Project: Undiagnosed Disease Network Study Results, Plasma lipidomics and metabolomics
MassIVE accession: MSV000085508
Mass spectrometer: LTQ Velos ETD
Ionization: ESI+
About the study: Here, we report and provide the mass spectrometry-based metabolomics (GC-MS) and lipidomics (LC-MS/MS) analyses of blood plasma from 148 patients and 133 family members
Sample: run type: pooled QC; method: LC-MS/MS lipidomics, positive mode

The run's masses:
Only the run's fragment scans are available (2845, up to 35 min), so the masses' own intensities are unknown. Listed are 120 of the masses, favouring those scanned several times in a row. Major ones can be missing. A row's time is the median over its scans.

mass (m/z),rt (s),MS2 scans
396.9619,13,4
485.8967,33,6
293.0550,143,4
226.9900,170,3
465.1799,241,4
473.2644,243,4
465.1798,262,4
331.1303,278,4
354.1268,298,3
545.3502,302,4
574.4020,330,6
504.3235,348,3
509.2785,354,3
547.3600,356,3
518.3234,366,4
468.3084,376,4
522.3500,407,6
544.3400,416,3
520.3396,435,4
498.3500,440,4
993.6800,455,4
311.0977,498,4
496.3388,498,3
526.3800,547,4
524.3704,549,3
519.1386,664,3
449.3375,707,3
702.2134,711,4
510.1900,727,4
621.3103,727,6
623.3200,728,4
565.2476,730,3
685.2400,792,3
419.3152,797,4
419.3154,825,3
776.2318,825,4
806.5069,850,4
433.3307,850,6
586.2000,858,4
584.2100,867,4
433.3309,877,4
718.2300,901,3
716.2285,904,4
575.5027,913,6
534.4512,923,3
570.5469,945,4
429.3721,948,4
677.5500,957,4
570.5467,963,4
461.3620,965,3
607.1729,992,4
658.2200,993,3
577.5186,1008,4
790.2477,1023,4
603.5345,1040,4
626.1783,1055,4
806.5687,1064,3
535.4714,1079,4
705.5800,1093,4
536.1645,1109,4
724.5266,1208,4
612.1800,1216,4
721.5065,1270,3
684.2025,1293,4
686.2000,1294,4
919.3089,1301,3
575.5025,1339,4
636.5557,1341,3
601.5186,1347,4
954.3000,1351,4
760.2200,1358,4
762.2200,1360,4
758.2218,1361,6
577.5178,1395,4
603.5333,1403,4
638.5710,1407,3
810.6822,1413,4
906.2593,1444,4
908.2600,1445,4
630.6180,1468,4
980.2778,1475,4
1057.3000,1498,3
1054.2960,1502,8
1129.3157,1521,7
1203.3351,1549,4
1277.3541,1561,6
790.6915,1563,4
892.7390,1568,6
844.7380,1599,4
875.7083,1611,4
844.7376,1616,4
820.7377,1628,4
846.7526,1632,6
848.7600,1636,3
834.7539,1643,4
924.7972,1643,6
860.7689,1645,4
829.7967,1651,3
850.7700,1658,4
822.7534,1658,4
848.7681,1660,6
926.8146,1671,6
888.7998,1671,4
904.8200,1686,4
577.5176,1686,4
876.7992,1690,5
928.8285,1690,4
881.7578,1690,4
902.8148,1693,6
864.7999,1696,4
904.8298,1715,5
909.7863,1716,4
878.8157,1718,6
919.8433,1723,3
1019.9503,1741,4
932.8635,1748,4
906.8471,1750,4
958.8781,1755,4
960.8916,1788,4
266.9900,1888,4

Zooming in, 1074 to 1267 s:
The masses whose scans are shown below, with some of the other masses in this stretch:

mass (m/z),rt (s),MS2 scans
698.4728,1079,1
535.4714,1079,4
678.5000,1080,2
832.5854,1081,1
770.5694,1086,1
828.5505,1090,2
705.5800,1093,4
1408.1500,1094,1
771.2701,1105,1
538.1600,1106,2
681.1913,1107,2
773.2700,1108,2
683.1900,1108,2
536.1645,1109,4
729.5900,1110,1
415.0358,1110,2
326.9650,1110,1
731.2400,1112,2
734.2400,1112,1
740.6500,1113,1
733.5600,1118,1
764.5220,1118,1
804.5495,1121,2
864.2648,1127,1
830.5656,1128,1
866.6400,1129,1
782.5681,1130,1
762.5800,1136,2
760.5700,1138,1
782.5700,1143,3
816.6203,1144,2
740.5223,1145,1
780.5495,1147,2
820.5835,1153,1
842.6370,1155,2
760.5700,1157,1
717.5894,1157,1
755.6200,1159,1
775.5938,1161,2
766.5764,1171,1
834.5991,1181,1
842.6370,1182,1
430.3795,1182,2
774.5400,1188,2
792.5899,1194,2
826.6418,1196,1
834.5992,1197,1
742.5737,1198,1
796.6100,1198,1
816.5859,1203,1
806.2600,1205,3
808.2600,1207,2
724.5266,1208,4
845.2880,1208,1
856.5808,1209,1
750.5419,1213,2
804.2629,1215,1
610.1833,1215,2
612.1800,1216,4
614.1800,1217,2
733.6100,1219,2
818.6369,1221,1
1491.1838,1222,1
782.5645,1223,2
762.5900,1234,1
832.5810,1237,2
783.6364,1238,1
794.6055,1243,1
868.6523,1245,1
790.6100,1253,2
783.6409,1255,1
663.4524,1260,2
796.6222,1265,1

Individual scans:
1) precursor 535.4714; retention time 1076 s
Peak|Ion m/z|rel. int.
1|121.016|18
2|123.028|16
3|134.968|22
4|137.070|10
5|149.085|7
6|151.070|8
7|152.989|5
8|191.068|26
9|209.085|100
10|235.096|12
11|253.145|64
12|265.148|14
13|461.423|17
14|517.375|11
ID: The ion is C34H63O4+. This scan alone may not settle the call. Some main peaks are unassigned, so the spectrum may be mixed.

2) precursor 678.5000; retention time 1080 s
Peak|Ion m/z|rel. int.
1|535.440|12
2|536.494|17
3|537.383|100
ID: Tentative composition C44H69ClNO2+. This scan alone may not settle the call.

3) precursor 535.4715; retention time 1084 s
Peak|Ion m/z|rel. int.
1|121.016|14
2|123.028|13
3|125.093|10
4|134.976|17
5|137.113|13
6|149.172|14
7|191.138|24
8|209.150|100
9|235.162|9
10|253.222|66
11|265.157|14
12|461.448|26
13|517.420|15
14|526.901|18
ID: The ion is C34H63O4+. This scan alone may not settle the call. Some main peaks are unassigned, so the spectrum may be mixed.

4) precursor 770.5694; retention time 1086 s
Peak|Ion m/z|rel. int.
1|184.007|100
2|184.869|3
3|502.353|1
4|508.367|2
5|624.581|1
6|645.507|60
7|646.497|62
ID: Tentative composition C43H81NO8P+. This scan alone may not settle the call.

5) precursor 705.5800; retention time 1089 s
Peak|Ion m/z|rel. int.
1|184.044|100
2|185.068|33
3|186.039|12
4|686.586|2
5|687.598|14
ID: Tentative composition C40H82O7P+. This scan alone may not settle the call.

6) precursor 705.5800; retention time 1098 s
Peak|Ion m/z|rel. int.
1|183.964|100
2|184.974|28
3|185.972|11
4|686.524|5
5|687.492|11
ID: Tentative composition C40H82O7P+. This scan alone may not settle the call.

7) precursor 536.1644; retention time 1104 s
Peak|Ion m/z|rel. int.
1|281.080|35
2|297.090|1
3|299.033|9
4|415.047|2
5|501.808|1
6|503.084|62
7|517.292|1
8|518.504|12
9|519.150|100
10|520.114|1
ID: Reads as siloxane background ion. This scan alone may not settle the call. Confidence 0.93.

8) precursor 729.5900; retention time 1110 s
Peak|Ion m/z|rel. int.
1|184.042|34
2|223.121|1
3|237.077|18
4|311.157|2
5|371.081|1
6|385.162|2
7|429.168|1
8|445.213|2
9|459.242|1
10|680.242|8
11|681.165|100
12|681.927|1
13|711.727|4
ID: Tentative composition C41H82N2O6P+. This scan alone may not settle the call. Some main peaks are unassigned, so the spectrum may be mixed.

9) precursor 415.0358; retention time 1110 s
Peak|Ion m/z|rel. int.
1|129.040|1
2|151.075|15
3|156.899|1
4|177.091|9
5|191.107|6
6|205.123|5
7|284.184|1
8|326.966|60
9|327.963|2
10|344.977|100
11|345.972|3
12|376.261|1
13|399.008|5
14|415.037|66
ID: Reads as inorganic or metal-containing ion. This scan alone may not settle the call. Confidence 0.78.

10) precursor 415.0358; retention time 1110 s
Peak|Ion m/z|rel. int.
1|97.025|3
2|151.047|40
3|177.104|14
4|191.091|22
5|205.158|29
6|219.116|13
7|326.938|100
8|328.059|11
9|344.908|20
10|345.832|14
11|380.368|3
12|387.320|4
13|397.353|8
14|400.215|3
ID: Reads as inorganic or metal-containing ion. This scan alone may not settle the call. Confidence 0.78.

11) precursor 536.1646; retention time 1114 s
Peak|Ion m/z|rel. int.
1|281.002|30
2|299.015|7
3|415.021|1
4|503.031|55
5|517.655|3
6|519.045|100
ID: Reads as siloxane background ion. This scan alone may not settle the call. Confidence 0.93.

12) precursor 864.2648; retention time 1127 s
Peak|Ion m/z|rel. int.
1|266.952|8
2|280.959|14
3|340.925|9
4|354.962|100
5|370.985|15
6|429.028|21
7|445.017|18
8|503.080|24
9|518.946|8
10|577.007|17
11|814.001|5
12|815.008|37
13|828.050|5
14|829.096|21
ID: Reads as siloxane background ion. This scan alone may not settle the call. Confidence 0.93.

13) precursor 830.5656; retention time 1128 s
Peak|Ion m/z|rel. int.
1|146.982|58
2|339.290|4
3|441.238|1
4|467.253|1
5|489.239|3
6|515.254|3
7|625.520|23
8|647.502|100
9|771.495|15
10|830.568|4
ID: Likely formula C46H82NO8P ([M+Na]+, ion C46H82NNaO8P+). Confidence 0.78. Likely class: Glycerophospholipids.
Annotated peaks:
  830.568 C46H82NNaO8P+ precursor
  771.495 C43H73NaO8P+ (C3H9N lost)
  339.290 C21H39O3+
  146.982 C2H5NaO4P+

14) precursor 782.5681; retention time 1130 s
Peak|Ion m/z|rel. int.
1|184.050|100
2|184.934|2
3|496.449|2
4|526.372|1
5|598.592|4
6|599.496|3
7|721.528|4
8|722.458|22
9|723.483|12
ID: Tentative composition C44H81NO8P+. Confidence 0.61.
Annotated peaks:
  598.592 C41H76NO+

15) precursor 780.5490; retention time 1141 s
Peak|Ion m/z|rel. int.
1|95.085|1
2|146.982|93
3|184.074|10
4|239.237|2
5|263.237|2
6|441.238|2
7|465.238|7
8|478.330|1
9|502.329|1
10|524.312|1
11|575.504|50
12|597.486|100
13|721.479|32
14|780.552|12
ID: Likely formula C42H80NO8P ([M+Na]+, ion C42H80NNaO8P+). Confidence 0.83.
Annotated peaks:
  780.552 C42H80NNaO8P+ precursor
  721.479 C39H71NaO8P+ (C3H9N lost)
  575.504 C37H67O4+
  465.238 C23H39NaO6P+
  146.982 C2H5NaO4P+

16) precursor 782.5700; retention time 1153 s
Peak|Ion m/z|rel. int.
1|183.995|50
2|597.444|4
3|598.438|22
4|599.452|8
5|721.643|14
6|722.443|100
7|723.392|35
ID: Tentative composition C44H81NO8P+. This scan alone may not settle the call. Some main peaks are unassigned, so the spectrum may be mixed.

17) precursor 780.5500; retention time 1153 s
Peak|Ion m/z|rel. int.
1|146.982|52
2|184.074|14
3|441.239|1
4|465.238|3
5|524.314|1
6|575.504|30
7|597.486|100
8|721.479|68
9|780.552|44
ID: Likely formula C42H80NO8P ([M+Na]+, ion C42H80NNaO8P+). Confidence 0.83. Likely class: Glycerophospholipids.
Annotated peaks:
  780.552 C42H80NNaO8P+ precursor
  721.479 C39H71NaO8P+ (C3H9N lost)
  575.504 C37H67O4+
  146.982 C2H5NaO4P+

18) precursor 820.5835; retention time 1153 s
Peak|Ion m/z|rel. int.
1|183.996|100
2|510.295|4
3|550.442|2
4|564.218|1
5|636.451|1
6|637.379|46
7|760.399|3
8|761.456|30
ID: Tentative composition C47H83NO8P+.

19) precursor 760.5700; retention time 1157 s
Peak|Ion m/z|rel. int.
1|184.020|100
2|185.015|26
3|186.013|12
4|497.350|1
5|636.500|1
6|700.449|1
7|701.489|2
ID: Tentative composition C45H78NO8+. This scan alone may not settle the call.

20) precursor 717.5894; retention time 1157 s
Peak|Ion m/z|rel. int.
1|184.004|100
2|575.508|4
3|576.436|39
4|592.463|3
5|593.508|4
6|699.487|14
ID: Tentative composition C40H82N2O6P+. This scan alone may not settle the call.

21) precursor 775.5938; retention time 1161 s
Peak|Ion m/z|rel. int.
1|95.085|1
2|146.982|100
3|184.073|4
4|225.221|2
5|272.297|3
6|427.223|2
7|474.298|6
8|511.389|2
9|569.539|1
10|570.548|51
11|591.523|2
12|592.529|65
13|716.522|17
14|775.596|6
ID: Tentative composition C42H84N2O8P+. This scan alone may not settle the call. Confidence 0.80.
Annotated peaks:
  775.596 C42H84N2O8P+ precursor
  716.522 C39H75NO8P+ (C3H9N lost)
  592.529 C37H70NO4+
  474.298 C24H45NO6P+
  184.073 C5H15NO4P+

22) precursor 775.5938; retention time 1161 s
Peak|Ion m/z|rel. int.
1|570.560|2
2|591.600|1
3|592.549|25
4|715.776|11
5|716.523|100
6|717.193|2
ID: Tentatively the lipid PC 34:2 (C42H80NO8P, [M+NH4]+). This scan alone may not settle the call. Confidence 0.70.
Annotated peaks:
  716.523 C39H75NO8P+ (C3H9N lost)

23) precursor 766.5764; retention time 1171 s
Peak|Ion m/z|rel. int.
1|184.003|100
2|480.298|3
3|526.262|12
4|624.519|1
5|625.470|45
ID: Tentative composition C44H81NO7P+. This scan alone may not settle the call. Confidence 0.57.

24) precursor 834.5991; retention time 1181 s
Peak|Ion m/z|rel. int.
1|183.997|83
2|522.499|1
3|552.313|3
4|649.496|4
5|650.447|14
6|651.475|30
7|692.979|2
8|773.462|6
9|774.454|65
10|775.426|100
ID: Tentative composition C48H85NO8P+. This scan alone may not settle the call. Some main peaks are unassigned, so the spectrum may be mixed.

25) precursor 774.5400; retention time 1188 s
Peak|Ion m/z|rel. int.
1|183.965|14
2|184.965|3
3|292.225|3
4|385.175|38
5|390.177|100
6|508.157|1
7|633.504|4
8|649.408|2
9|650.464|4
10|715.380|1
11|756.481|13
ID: The ion is C45H77NO7P+. This scan alone may not settle the call.

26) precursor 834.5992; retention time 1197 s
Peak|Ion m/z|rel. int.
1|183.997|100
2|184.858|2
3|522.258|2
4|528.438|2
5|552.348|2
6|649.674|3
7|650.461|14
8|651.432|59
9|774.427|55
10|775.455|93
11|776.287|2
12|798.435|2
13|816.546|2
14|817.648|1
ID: Tentative composition C48H85NO8P+. This scan alone may not settle the call. Some main peaks are unassigned, so the spectrum may be mixed.

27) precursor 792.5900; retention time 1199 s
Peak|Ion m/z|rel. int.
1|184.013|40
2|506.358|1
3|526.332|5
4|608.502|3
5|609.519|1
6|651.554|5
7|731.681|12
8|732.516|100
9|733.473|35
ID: Tentative composition C46H83NO7P+. This scan alone may not settle the call.

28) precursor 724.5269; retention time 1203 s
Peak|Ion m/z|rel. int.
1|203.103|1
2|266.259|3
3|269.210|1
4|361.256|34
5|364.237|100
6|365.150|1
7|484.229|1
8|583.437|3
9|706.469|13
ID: Tentatively the lipid PE 36:3 (C41H76NO8P, [M+H-H2O]+). This scan alone may not settle the call. Confidence 0.67.

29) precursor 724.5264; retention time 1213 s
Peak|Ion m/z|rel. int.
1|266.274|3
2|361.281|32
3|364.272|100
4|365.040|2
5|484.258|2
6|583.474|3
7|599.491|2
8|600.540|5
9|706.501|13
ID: Tentative composition C41H75NO7P+.

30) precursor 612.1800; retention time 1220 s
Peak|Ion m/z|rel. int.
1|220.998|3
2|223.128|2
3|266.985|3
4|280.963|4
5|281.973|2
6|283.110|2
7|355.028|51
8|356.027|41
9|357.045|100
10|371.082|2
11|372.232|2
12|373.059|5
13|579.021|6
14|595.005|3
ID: Reads as siloxane background ion. This scan alone may not settle the call. Confidence 0.80.

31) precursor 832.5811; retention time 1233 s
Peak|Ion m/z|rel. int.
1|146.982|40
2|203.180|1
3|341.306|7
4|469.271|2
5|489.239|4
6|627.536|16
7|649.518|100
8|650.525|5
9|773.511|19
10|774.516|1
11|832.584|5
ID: Tentatively the lipid PC 38:4 (C46H84NO8P, [M+Na]+). Confidence 0.50.
Annotated peaks:
  832.584 C46H84NNaO8P+ precursor
  773.511 C43H75NaO8P+ (C3H9N lost)
  627.536 C41H71O4+
  489.239 C25H39NaO6P+
  341.306 C21H41O3+
  146.982 C2H5NaO4P+

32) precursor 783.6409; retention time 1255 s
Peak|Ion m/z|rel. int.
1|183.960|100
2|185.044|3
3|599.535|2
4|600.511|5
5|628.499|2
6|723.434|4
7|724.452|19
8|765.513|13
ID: Tentative composition C45H88N2O6P+. This scan alone may not settle the call. Some main peaks are unassigned, so the spectrum may be mixed.

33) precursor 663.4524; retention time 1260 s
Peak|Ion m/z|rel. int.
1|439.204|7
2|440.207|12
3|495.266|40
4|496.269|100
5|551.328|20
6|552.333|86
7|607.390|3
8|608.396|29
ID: [M+H]+ of C42H63O4P, probably Tris(2,4-di-tert-butylphenyl)phosphate, CC(C)(C)c1ccc(OP(=O)(Oc2ccc(C(C)(C)C)cc2C(C)(C)C)Oc2ccc(C(C)(C)C)cc2C(C)(C)C)c(C(C)(C)C)c1.

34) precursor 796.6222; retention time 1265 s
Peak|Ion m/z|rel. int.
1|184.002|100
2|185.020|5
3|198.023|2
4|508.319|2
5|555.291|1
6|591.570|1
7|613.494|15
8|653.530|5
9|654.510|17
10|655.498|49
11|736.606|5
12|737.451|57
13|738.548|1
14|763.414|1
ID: Tentative composition C46H87NO7P+. This scan alone may not settle the call.

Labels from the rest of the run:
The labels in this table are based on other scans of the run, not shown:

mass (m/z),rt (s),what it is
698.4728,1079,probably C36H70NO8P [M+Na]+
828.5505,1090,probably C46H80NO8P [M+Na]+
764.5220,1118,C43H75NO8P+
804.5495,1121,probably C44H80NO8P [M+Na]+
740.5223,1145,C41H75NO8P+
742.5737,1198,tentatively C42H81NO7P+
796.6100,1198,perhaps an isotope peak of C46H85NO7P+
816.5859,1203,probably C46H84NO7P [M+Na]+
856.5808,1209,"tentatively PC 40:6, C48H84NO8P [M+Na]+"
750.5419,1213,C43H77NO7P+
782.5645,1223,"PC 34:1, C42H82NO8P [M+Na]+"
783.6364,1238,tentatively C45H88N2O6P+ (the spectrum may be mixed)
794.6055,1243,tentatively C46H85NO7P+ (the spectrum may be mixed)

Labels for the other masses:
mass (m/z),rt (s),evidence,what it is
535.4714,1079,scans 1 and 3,probably C34H63O4+ (the spectrum may be mixed)
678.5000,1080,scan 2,tentatively C44H69ClNO2+
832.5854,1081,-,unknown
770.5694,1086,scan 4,tentatively C43H81NO8P+
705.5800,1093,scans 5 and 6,tentatively C40H82O7P+
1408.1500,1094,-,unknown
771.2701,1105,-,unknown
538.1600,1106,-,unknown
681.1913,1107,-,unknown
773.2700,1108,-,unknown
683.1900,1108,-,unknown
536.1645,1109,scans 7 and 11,probably a siloxane background ion
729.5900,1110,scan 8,tentatively C41H82N2O6P+ (the spectrum may be mixed)
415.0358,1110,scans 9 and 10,probably an inorganic or metal-containing ion
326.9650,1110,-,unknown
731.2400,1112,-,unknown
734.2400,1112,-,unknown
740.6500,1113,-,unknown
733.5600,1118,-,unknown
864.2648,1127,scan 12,probably a siloxane background ion
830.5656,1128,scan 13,probably C46H82NO8P [M+Na]+
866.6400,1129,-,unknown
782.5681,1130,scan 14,tentatively C44H81NO8P+
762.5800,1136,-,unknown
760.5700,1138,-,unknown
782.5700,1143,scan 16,tentatively C44H81NO8P+ (the spectrum may be mixed)
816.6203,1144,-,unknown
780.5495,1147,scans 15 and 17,probably C42H80NO8P [M+Na]+
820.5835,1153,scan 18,tentatively C47H83NO8P+
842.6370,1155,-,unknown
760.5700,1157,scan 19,tentatively C45H78NO8+
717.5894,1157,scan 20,tentatively C40H82N2O6P+
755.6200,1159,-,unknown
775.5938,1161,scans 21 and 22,"tentatively PC 34:2, C42H80NO8P [M+NH4]+"
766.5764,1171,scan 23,tentatively C44H81NO7P+
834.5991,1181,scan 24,tentatively C48H85NO8P+ (the spectrum may be mixed)
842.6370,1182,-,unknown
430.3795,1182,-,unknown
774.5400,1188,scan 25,probably C45H77NO7P+
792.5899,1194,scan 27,tentatively C46H83NO7P+
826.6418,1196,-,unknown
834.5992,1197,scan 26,tentatively C48H85NO8P+ (the spectrum may be mixed)
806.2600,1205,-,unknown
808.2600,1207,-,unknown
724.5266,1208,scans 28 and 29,"tentatively PE 36:3, C41H76NO8P [M+H-H2O]+"
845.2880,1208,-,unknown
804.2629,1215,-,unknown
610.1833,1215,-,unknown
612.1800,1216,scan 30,probably a siloxane background ion
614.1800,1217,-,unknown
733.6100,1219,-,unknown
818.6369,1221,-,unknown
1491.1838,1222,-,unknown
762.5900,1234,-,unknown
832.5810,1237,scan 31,"tentatively PC 38:4, C46H84NO8P [M+Na]+"
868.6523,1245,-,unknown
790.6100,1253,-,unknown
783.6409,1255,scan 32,tentatively C45H88N2O6P+ (the spectrum may be mixed)
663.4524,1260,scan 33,"likely Tris(2,4-di-tert-butylphenyl)phosphate, C42H63O4P [M+H]+, usually a lab contaminant"
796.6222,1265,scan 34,tentatively C46H87NO7P+